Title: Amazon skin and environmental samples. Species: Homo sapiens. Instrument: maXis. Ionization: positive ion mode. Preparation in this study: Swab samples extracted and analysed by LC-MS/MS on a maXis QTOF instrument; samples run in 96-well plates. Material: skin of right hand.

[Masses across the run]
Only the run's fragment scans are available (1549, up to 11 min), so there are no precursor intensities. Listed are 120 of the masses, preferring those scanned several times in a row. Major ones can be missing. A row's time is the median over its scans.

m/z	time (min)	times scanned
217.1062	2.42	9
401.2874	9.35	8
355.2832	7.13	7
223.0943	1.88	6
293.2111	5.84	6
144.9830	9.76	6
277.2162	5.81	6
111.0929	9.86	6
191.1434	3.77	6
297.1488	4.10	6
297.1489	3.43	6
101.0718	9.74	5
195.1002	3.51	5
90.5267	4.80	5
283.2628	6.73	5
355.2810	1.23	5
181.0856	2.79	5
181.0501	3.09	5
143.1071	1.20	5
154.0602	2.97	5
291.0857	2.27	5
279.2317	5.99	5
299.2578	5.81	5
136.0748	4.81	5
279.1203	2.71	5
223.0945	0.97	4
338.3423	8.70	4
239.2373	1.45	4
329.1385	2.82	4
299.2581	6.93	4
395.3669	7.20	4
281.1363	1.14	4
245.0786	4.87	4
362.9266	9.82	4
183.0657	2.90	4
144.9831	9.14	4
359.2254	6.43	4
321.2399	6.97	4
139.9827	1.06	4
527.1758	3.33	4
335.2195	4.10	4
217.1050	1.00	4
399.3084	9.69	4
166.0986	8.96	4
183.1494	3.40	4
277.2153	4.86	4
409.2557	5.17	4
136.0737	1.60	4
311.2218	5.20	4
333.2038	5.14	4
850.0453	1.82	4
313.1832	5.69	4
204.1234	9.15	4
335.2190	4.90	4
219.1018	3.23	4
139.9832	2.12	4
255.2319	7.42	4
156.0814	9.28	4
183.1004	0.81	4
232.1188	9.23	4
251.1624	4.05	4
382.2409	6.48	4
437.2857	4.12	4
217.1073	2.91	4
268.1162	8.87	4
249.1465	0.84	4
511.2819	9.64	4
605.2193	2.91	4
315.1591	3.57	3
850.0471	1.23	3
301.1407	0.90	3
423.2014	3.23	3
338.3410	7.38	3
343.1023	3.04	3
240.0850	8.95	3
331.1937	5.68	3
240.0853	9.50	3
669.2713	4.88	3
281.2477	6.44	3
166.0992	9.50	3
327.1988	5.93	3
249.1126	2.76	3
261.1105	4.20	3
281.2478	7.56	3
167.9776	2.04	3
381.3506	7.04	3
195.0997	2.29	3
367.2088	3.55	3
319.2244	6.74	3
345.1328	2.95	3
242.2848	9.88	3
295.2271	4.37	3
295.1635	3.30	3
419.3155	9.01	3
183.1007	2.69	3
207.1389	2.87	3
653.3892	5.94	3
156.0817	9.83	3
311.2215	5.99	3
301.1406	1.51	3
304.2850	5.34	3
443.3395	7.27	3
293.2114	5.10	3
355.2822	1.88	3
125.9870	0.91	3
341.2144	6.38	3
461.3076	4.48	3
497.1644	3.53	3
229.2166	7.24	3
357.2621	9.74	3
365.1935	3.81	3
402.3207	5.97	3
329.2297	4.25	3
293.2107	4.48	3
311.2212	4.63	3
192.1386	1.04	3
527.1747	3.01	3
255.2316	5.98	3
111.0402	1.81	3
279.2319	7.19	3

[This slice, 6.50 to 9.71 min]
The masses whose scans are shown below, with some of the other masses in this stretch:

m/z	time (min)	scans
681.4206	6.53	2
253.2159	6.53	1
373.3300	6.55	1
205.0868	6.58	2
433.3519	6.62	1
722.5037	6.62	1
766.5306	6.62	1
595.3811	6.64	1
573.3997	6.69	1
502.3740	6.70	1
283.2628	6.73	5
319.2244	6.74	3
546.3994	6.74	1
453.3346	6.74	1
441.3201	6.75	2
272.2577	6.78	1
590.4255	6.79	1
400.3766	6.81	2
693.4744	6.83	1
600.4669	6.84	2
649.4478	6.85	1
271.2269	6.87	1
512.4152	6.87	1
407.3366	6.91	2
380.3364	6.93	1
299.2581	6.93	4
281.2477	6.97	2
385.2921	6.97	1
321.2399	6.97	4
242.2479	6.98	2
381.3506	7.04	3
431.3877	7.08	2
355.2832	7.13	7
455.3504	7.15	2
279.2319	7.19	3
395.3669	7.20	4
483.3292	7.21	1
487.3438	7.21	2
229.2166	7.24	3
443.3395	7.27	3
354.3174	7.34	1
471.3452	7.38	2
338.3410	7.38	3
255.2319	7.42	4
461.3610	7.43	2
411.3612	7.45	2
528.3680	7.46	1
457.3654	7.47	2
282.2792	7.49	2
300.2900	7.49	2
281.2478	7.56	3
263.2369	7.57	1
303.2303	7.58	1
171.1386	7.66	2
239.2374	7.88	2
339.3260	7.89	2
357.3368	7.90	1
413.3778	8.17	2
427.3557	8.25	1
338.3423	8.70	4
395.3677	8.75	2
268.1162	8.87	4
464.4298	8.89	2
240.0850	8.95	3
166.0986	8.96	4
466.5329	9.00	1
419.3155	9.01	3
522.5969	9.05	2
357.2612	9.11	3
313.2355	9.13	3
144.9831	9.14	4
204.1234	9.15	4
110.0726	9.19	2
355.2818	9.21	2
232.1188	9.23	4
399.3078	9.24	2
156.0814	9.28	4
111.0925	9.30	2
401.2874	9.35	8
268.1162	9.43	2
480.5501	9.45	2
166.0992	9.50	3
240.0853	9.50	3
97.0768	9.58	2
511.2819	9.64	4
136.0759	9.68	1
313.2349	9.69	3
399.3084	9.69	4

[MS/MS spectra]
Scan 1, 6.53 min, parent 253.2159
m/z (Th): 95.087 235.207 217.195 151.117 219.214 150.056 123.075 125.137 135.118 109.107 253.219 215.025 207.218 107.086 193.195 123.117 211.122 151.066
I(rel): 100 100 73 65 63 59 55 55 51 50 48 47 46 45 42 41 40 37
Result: Tentative composition C16H29O2+.

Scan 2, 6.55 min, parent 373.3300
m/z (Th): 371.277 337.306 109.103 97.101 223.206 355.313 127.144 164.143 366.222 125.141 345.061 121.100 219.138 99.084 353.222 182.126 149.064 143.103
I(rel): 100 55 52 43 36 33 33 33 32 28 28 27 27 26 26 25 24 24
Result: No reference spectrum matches. No confident formula. Small ions: 164.143 C11H18N+, 121.100 C9H13+, 97.101 C7H13+.

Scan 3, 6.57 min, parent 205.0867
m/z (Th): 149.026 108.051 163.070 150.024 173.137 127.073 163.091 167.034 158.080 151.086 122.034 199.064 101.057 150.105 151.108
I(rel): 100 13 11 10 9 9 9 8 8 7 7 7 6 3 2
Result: The ion is C12H13O3+. This scan alone may not settle the call. Some main peaks are unassigned, so the spectrum may be mixed.

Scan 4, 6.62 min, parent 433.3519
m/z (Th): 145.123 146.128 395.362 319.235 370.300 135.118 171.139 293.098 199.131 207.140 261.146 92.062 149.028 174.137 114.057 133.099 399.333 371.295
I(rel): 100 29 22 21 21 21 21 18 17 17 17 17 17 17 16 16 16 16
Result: Tentative composition C24H49O6+. This scan alone may not settle the call. Some main peaks are unassigned, so the spectrum may be mixed.

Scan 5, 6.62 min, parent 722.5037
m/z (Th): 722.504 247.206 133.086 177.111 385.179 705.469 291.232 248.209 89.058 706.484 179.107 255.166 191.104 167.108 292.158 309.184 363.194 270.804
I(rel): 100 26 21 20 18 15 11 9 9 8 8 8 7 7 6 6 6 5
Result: Tentative composition C37H72NO12+.
Peak assignments: 722.504 C37H72NO12+ (precursor) | 363.194 C24H27O3+ | 309.184 C21H25O2+ | 291.232 C19H31O2+ | 247.206 C17H27O+ | 179.107 C11H15O2+ | 177.111 C8H17O4+ | 167.108 C10H15O2+ | 133.086 C6H13O3+

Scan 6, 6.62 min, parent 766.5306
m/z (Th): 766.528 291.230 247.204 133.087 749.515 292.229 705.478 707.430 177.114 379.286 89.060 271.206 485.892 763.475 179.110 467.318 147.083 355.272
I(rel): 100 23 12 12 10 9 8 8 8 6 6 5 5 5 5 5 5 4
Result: Tentative composition C39H76NO13+.

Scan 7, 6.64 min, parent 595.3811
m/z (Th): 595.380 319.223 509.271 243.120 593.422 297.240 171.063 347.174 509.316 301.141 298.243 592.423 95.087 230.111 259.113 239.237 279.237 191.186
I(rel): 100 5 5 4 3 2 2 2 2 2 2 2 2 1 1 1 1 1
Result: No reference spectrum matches. No confident formula.

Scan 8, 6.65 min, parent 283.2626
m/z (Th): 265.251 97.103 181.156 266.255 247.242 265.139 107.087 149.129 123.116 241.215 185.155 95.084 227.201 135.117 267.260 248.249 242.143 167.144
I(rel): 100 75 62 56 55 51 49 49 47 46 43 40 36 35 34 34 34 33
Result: The ion is C18H35O2+. Some main peaks are unassigned, so the spectrum may be mixed.

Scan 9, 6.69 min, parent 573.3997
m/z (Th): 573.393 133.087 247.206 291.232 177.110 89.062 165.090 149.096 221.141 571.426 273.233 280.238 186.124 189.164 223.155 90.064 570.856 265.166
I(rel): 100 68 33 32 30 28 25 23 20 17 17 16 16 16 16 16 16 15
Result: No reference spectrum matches. No confident formula. Small ions: 133.087 C6H13O3+.

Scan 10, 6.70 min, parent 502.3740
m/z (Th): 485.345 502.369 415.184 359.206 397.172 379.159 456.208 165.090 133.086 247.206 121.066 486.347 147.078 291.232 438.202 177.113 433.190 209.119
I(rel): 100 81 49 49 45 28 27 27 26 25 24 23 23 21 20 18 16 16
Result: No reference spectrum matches. No confident formula. Losses from the precursor: NH3 to 485.345. Small ions: 133.086 C6H13O3+.

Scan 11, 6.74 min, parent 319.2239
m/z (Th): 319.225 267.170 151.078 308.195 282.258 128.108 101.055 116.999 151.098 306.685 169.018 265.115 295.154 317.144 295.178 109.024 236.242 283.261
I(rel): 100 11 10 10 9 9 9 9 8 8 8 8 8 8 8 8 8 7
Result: Tentative composition C18H32NaO3+. This ion alone may not settle the call.

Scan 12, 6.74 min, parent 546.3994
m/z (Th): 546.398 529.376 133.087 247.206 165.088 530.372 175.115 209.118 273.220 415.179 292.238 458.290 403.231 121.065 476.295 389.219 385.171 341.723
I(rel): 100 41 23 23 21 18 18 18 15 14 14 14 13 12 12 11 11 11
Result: Tentative composition C29H56NO8+. This scan alone may not settle the call.

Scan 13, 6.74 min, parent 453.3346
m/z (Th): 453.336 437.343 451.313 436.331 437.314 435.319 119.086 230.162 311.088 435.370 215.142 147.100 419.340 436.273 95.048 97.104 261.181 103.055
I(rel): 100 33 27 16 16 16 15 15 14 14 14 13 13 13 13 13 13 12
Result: Tentative composition C30H45O3+. This scan alone may not settle the call. Some main peaks are unassigned, so the spectrum may be mixed.

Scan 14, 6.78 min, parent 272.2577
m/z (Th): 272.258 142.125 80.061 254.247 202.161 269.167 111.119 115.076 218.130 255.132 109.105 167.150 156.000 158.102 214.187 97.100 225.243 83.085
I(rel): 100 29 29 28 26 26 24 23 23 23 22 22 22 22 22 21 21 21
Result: Tentative composition C16H34NO2+. This scan alone may not settle the call. Some main peaks are unassigned, so the spectrum may be mixed.

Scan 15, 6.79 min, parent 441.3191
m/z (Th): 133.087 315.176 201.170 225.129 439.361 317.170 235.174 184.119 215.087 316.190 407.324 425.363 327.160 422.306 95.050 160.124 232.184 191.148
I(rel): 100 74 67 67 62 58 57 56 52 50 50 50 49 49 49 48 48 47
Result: Tentative composition C25H45O6+. This scan alone may not settle the call. Some main peaks are unassigned, so the spectrum may be mixed.

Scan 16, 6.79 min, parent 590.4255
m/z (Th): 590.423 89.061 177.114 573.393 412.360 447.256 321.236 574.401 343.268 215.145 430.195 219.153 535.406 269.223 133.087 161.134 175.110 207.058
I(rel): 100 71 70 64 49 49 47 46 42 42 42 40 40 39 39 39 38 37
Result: Tentative composition C31H60NO9+. This scan alone may not settle the call.

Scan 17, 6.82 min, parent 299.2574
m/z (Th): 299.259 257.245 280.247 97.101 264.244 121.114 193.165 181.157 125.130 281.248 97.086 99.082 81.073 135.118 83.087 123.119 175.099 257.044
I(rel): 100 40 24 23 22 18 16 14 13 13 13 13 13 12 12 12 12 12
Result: Tentative composition C18H35O3+.

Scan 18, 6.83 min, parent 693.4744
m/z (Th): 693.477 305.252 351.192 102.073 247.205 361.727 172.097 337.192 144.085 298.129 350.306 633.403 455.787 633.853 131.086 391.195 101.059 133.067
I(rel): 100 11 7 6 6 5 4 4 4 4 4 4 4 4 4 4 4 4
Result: Tentative composition C34H70NaO12+. This ion alone may not settle the call.

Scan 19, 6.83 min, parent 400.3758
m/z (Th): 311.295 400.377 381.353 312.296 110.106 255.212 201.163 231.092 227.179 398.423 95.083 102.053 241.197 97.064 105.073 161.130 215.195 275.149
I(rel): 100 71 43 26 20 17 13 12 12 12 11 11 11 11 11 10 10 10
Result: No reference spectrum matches. No confident formula.

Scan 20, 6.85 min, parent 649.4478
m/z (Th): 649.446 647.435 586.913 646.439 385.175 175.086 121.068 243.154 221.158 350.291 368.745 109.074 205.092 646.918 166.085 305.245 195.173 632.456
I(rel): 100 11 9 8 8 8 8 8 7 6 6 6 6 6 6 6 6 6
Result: Tentative composition C32H66NaO11+. This ion alone may not settle the call.

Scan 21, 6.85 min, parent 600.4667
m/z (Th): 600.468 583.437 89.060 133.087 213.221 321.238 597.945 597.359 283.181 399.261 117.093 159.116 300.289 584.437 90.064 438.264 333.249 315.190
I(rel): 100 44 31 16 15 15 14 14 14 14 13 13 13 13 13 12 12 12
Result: The ion is C30H66NO10+. This scan alone may not settle the call.

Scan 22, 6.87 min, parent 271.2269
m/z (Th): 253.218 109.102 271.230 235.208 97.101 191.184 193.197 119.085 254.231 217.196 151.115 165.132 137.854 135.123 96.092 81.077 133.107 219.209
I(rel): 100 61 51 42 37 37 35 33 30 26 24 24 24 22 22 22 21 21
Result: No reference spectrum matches. No confident formula. Losses from the precursor: 3 H2O to 217.196. Small ions: 97.101 C7H13+.

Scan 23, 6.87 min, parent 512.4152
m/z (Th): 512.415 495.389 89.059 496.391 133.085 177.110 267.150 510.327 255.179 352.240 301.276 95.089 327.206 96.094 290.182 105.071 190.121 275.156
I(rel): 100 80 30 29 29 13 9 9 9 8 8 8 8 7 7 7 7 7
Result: [M+NH4]+ of C26H54O8; a weak lead is Dodecylheptaglycol, CCCCCCCCCCCCOCCOCCOCCOCCOCCOCCOCCO or something close to it. Likely class: Organooxygen compounds. This scan alone may not settle the call.
Peak assignments: 512.415 C26H58NO8+ (precursor) | 495.389 C26H55O8+ (loss of NH3) | 133.085 C6H13O3+ | 89.059 C4H9O2+

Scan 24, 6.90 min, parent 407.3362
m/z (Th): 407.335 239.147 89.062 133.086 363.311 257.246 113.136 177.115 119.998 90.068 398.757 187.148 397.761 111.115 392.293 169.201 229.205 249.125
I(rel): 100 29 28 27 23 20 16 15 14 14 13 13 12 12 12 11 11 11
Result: Tentative composition C22H47O6+.

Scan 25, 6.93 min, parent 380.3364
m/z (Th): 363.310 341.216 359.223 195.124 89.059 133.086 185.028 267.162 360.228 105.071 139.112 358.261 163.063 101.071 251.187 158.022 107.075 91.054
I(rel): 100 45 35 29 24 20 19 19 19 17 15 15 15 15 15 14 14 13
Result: [M+NH4]+ of C20H42O5; probably 3,6,9,12-Tetraoxatetracosan-1-ol, CCCCCCCCCCCCOCCOCCOCCOCCO or a near isomer.

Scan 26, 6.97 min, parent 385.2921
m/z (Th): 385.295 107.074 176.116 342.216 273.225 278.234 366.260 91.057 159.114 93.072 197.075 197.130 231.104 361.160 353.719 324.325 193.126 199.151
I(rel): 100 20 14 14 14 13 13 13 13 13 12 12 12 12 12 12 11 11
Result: Elutes with scan 25, and together they fit one molecule, C20H42O5, as [M+NH4]+ there and [M+Na]+ here. The ion is then C20H42NaO5+.

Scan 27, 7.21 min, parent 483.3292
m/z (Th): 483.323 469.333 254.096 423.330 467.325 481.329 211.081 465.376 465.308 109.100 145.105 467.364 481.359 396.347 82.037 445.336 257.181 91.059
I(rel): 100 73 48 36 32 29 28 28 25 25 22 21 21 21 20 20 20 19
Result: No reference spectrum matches. No confident formula. Small ions: 109.100 C8H13+.

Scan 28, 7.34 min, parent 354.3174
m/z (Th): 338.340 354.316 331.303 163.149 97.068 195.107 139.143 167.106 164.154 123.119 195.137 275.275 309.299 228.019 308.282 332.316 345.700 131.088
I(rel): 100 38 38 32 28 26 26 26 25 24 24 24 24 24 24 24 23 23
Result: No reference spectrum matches. No confident formula. Small ions: 163.149 C12H19+.

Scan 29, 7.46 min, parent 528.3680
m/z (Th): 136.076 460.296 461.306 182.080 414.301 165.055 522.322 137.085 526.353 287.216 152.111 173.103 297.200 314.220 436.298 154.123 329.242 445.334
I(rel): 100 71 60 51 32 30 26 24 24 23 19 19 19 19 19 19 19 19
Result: Tentative composition C32H50NO5+. This scan alone may not settle the call.
Peak assignments: 461.306 C31H41O3+ | 460.296 C31H40O3+• | 445.334 C31H43NO+• | 436.298 C29H40O3+• | 414.301 C26H40NO3+ | 182.080 C9H12NO3+ | 165.055 C9H9O3+ | 154.123 C9H16NO+ | 137.085 C8H11NO+• | 136.076 C8H10NO+

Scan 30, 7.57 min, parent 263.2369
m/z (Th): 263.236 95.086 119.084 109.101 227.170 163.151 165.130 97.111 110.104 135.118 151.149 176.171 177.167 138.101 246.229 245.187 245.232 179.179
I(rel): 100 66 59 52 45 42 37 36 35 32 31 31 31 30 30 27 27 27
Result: The ion is C18H31O+. Some main peaks are unassigned, so the spectrum may be mixed.

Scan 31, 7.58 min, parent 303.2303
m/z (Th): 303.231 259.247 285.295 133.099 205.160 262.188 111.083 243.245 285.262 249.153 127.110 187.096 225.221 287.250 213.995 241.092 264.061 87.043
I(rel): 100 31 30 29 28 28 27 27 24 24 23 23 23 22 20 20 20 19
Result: Tentative composition C20H31O2+. This scan alone may not settle the call. Some main peaks are unassigned, so the spectrum may be mixed.

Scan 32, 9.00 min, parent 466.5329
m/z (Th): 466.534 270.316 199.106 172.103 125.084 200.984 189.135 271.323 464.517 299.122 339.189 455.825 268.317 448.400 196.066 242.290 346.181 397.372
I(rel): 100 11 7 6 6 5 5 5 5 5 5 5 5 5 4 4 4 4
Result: Tentative composition C32H68N+. This scan alone may not settle the call.

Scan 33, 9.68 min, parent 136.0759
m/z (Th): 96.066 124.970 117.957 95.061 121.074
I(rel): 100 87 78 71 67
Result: The ion is C8H10NO+.

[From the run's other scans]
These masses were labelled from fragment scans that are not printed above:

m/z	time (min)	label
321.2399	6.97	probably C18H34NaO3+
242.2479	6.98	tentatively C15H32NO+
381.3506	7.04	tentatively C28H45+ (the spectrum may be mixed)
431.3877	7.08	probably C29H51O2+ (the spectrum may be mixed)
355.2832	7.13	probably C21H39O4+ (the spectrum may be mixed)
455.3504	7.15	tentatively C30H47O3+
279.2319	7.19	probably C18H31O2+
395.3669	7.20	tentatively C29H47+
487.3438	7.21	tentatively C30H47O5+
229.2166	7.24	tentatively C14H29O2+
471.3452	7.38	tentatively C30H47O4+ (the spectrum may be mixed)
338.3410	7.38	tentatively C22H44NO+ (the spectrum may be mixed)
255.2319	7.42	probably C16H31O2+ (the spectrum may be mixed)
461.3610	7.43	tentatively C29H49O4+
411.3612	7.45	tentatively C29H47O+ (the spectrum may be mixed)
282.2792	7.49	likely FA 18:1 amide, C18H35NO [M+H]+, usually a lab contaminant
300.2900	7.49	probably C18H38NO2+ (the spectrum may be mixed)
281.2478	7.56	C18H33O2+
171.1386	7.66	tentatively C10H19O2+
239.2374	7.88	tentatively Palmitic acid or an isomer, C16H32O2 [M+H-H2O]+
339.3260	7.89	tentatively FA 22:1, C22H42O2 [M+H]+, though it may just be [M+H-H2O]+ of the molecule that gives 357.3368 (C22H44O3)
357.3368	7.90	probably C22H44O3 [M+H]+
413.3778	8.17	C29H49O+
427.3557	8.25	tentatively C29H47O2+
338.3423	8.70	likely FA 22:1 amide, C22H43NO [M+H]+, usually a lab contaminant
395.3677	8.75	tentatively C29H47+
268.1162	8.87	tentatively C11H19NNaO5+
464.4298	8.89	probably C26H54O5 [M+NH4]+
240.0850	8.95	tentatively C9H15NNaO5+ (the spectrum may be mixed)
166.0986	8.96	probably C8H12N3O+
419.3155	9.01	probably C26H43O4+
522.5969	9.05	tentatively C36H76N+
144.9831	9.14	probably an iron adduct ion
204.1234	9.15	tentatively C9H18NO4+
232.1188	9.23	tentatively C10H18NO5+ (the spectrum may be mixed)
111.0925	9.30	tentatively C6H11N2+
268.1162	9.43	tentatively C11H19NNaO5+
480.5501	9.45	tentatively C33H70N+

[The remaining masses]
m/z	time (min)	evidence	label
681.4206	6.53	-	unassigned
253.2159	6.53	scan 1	tentatively C16H29O2+
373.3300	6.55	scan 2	unassigned
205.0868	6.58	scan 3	probably C12H13O3+ (the spectrum may be mixed)
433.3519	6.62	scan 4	tentatively C24H49O6+ (the spectrum may be mixed)
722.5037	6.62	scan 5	tentatively C37H72NO12+
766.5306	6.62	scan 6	tentatively C39H76NO13+
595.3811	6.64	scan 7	unassigned
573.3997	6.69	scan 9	unassigned
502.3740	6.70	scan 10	unassigned
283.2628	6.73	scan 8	probably C18H35O2+ (the spectrum may be mixed)
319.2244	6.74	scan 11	tentatively C18H32NaO3+
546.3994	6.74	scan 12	tentatively C29H56NO8+
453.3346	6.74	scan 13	tentatively C30H45O3+ (the spectrum may be mixed)
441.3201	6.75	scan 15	tentatively C25H45O6+ (the spectrum may be mixed)
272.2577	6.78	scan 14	tentatively C16H34NO2+ (the spectrum may be mixed)
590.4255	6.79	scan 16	tentatively C31H60NO9+
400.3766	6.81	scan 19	unassigned
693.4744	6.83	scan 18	tentatively C34H70NaO12+
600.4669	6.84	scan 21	probably C30H66NO10+
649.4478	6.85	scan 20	tentatively C32H66NaO11+
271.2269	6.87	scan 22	unassigned
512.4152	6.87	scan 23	tentatively Dodecylheptaglycol or an isomer, C26H54O8 [M+NH4]+, usually a lab contaminant
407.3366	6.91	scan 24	tentatively C22H47O6+
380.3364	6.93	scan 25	likely 3,6,9,12-Tetraoxatetracosan-1-ol or an isomer, C20H42O5 [M+NH4]+, usually a lab contaminant
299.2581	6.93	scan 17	tentatively C18H35O3+
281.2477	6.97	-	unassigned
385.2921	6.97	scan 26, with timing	probably [M+Na]+ of the molecule that gives 380.3364 (likely 3,6,9,12-Tetraoxatetracosan-1-ol or an isomer), usually a lab contaminant
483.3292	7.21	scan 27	unassigned
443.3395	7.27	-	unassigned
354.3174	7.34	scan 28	unassigned
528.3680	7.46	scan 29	tentatively C32H50NO5+
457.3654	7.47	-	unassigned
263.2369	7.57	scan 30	probably C18H31O+ (the spectrum may be mixed)
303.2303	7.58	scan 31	tentatively C20H31O2+ (the spectrum may be mixed)
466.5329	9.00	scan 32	tentatively C32H68N+
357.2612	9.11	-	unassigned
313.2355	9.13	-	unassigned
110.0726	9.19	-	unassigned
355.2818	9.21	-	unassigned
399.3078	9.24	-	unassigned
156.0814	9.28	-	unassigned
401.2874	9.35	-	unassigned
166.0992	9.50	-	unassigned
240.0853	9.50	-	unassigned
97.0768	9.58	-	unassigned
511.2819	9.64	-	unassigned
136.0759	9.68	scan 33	probably C8H10NO+
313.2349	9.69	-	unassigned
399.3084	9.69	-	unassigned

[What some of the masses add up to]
- At 6.93 min, 2 masses probably come from one molecule, likely 3,6,9,12-Tetraoxatetracosan-1-ol or an isomer (C20H42O5), usually a lab contaminant: 380.3364 [M+NH4]+ and 385.2921 [M+Na]+.